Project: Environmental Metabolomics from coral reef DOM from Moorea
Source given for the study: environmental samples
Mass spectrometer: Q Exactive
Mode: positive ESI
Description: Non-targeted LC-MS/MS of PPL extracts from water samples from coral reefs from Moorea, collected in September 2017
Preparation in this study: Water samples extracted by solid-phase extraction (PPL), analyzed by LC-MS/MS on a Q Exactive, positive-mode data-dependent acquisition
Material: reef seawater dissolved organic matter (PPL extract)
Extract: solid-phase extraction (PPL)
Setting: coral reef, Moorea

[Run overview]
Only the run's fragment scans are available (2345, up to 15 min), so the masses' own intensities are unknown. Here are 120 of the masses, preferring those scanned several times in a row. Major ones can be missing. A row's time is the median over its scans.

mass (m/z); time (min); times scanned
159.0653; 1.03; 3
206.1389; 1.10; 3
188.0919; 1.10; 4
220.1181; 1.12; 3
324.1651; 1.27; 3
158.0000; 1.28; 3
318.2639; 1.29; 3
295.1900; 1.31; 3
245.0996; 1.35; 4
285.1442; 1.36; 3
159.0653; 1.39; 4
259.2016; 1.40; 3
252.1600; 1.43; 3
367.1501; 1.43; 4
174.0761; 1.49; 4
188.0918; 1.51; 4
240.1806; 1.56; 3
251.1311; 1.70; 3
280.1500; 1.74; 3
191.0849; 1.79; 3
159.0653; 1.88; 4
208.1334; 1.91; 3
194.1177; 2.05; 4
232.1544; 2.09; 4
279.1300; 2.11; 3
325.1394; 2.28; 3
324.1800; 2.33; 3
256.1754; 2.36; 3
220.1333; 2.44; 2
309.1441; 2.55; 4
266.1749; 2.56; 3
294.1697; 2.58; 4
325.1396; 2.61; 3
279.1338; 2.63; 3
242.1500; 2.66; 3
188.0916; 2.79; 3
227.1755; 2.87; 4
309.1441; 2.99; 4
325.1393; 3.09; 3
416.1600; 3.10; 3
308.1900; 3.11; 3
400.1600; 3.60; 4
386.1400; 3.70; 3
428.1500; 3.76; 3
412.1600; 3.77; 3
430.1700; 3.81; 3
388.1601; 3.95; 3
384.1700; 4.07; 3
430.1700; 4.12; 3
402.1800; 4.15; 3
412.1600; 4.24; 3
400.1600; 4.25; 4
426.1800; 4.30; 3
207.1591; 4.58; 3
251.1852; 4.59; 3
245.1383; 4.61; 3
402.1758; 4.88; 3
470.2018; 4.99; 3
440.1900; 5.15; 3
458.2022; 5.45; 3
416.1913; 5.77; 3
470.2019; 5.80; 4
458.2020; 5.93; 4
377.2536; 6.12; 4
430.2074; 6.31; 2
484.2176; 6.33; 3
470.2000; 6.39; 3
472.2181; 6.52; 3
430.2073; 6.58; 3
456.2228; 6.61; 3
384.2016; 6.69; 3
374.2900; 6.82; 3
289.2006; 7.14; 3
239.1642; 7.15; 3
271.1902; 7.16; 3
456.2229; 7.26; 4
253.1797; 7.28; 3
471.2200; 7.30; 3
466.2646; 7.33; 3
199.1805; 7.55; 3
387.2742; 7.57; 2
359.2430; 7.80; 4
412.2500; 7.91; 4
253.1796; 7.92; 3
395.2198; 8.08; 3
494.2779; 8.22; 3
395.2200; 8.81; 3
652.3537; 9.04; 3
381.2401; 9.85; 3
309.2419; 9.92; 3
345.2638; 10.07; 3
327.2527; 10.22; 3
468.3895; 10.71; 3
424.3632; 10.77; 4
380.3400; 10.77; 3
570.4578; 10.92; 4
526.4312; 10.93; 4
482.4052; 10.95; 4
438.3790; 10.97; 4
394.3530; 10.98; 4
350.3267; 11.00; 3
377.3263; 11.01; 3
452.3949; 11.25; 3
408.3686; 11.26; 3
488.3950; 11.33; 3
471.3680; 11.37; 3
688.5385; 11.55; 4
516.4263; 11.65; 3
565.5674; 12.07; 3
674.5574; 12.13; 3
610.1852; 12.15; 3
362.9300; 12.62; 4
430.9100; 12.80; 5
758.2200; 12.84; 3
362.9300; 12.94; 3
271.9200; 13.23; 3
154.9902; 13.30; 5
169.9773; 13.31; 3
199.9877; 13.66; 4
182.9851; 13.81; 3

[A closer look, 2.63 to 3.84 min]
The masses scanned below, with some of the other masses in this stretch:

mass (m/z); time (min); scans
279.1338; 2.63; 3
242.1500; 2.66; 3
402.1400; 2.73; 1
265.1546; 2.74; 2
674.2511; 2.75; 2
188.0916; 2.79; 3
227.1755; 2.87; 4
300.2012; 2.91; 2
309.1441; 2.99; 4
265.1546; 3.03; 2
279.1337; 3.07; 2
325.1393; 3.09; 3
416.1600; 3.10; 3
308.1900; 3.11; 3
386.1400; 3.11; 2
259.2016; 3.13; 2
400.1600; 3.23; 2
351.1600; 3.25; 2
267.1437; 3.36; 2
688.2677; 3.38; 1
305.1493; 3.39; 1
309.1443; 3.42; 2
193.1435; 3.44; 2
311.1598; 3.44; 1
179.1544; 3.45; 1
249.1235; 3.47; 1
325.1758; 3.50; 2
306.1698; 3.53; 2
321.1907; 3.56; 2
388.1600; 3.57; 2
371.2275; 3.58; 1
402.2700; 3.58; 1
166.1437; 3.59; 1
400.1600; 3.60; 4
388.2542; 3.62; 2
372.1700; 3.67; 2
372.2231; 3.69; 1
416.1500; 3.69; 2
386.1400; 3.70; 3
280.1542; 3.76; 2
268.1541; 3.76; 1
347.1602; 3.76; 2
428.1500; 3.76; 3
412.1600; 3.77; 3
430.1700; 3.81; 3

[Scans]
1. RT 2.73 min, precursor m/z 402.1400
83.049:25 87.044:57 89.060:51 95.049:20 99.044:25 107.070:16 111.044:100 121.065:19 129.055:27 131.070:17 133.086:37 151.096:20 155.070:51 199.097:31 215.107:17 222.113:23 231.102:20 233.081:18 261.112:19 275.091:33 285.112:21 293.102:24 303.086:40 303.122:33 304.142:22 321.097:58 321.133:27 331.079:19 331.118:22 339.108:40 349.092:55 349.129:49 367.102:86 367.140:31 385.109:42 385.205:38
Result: Composition C17H24NO10+; not identified further. (p = 0.99)

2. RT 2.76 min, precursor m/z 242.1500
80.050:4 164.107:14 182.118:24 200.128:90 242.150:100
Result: Peaks explained: 200.128 C10H18NO3+, 182.118 C10H16NO2+, 164.107 C10H14NO+. Ion C11H20N3O3+, likely [M+H]+ of C11H19N3O3; structure open. (p = 0.97).
Chance of each structure for C11H19N3O3 [M+H]+: CC1(O)CC2CNC(=N)NC2(C)C(=O)CC1O 12%; CC12CC3CNC(=N)NC3(C)C(O)(CC1O)O2 9%; other 79%

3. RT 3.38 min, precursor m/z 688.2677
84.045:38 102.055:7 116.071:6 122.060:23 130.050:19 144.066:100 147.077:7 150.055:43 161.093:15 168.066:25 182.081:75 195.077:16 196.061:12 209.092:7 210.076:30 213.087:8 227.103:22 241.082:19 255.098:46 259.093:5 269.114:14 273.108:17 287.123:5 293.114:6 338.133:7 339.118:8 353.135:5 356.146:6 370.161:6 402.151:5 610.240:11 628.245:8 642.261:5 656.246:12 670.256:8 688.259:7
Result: Assigned ions: 182.081 C9H12NO3+, 144.066 C6H10NO3+. Ion C28H42N5O15+, likely [M+H]+ of C28H41N5O15; structure open. (p = 0.90)

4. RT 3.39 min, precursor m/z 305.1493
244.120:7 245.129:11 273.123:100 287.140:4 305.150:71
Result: Fragments: 287.140 C16H19N2O3+, 273.123 C15H17N2O3+, 245.129 C14H17N2O2+. Composition C16H21N2O4+; not identified further. (p = 1.00)

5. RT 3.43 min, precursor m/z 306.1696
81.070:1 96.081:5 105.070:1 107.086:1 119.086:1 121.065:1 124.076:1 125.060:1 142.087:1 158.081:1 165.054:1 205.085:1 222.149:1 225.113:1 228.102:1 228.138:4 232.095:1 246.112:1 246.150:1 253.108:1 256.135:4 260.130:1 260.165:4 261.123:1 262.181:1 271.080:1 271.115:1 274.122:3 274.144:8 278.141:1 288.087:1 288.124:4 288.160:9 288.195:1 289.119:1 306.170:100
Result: Fragments: 288.160 C17H22NO3+, 274.144 C16H20NO3+, 96.081 C6H10N+. Ion C17H24NO4+, likely [M+H]+ of C17H23NO4; structure open. (p = 0.86)

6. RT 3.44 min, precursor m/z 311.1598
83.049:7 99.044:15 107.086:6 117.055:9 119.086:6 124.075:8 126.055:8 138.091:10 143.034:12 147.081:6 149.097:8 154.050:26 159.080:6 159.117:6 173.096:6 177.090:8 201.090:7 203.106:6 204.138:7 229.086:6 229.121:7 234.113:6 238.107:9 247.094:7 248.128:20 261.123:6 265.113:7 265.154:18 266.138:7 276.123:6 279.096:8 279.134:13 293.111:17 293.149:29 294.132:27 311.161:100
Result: Fragments: 293.149 C15H21N2O4+, 265.154 C14H21N2O3+, 248.128 C14H18NO3+, 154.050 C7H8NO3+. Composition C15H23N2O5+; not identified further. (p = 0.97)

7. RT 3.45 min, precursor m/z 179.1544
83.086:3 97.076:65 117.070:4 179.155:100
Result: Peaks explained: 97.076 C5H9N2+, 83.086 C6H11+. Ion C11H19N2+, likely [M+H]+ of C11H18N2; structure open. (p = 0.96)

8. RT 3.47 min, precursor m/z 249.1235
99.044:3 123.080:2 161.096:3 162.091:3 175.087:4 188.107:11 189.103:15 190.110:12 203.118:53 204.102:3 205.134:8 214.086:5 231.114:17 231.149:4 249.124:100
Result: Peaks explained: 231.114 C13H15N2O2+, 214.086 C13H12NO2+, 205.134 C12H17N2O+, 203.118 C12H15N2O+, 189.103 C11H13N2O+, 188.107 C12H14NO+. Composition C13H17N2O3+; not identified further. (p = 0.99)

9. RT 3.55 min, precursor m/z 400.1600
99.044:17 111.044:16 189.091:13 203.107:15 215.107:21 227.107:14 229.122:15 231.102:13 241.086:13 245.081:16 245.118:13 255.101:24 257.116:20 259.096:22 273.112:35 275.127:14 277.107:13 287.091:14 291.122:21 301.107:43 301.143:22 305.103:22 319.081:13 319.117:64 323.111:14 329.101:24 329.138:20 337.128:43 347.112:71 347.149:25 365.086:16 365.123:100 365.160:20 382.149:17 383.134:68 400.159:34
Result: Peaks explained: 365.123 C18H21O8+, 347.112 C18H19O7+. Ion C18H26NO9+, likely [M+NH4]+ of C18H22O9; structure open. (p = 0.97)

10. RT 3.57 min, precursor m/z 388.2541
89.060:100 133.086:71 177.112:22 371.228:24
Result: Assigned product ions: 371.228 C16H35O9+, 133.086 C6H13O3+, 89.060 C4H9O2+. [M+NH4]+ of C16H34O9: Octaethylene glycol, OCCOCCOCCOCCOCCOCCOCCOCCO. (p = 0.91). Class: Organooxygen compounds.
Chance of each structure for C16H34O9 [M+NH4]+: Octaethylene glycol, OCCOCCOCCOCCOCCOCCOCCOCCO 91%; other 9%

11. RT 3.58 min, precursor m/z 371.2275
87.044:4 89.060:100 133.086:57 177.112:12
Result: Comes out with scan 10, and the two masses fit one molecule, C16H34O9, as [M+NH4]+ there and [M+H]+ here. So this ion is probably C16H35O9+.

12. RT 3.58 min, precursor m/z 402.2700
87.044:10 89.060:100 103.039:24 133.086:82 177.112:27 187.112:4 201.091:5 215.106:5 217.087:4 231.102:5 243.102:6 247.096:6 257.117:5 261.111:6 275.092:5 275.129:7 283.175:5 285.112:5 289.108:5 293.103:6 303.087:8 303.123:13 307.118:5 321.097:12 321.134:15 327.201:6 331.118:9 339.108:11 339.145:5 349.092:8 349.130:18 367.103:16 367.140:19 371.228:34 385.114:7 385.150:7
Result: Assigned ions: 133.086 C6H13O3+, 89.060 C4H9O2+. Ion C17H40NO9+, likely [M+NH4]+ of C17H36O9; structure open. (p = 0.95) Class: Organooxygen compounds.

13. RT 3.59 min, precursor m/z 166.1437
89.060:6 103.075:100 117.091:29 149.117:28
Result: Assigned product ions: 149.117 C7H17O3+, 117.091 C6H13O2+, 103.075 C5H11O2+. Ion C7H20NO3+, likely [M+NH4]+ of C7H16O3; structure open. (p = 0.98).
Chance of each structure for C7H16O3 [M+NH4]+: 1-ethoxy-2-(2-methoxyethoxy)ethane, CCOCCOCCOC 7%; 1-ethoxy-2,3-dimethoxypropane, CCOCC(COC)OC 3%; other 90%

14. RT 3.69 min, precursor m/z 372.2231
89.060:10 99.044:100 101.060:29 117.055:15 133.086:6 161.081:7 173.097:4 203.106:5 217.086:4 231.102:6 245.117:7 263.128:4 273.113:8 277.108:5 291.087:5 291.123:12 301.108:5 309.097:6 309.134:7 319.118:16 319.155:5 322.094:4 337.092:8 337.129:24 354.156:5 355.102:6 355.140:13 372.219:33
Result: Fragments: 117.055 C5H9O3+, 101.060 C5H9O2+, 99.044 C5H7O2+, 89.060 C4H9O2+. Ion C15H34NO9+, likely [M+NH4]+ of C15H30O9; structure open. (p = 0.95)

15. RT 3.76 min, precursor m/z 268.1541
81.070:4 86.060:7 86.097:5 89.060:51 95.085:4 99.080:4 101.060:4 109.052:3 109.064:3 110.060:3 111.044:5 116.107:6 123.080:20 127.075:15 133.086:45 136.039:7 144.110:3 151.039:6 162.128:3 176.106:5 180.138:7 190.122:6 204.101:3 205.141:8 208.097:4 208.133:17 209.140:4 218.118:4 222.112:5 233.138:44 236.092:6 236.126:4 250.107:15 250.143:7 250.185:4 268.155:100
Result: Composition C14H22NO4+; not identified further. (p = 0.97)

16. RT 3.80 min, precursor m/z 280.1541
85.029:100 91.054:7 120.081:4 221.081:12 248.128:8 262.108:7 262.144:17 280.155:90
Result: Fragments: 262.144 C15H20NO3+, 85.029 C4H5O2+. Composition C15H22NO4+; not identified further. (p = 1.00) Class: Fatty Acyls.

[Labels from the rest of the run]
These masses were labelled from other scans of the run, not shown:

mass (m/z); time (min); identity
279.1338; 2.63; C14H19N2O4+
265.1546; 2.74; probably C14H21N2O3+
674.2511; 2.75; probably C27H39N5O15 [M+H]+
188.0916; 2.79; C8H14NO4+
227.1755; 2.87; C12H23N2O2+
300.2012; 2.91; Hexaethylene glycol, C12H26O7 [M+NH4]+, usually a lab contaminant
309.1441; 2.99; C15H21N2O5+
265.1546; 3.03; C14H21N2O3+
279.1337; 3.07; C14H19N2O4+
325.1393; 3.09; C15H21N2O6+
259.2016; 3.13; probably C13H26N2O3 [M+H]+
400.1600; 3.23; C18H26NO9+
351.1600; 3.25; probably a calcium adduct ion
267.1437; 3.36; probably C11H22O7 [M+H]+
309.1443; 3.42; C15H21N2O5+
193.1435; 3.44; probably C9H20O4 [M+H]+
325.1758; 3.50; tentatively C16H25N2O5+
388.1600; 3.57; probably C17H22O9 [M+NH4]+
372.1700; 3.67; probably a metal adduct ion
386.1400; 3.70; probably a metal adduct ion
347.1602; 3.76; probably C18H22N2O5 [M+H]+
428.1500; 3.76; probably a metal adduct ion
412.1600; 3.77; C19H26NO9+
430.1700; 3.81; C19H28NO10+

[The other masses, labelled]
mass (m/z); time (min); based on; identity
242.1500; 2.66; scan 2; probably C11H19N3O3 [M+H]+
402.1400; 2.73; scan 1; C17H24NO10+
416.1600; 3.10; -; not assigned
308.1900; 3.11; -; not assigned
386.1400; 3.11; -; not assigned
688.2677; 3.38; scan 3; probably C28H41N5O15 [M+H]+
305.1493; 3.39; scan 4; C16H21N2O4+
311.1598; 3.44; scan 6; C15H23N2O5+
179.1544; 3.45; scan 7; probably C11H18N2 [M+H]+
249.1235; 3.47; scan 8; C13H17N2O3+
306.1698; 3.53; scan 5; probably C17H23NO4 [M+H]+
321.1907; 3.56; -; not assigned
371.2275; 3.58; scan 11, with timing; probably [M+H]+ of the molecule that gives 388.2542 (Octaethylene glycol), usually a lab contaminant
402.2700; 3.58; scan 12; probably C17H36O9 [M+NH4]+
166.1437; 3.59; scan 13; probably C7H16O3 [M+NH4]+
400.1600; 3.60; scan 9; probably C18H22O9 [M+NH4]+
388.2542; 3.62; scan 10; Octaethylene glycol, C16H34O9 [M+NH4]+, usually a lab contaminant
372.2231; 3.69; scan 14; probably C15H30O9 [M+NH4]+, in a PEG-type series, so probably a contaminant
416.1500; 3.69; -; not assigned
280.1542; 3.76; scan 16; C15H22NO4+
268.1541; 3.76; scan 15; C14H22NO4+

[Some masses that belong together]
- At 3.62 min, 2 masses probably come from one molecule, Octaethylene glycol (C16H34O9), usually a lab contaminant: 388.2542 [M+NH4]+ and 371.2275 [M+H]+.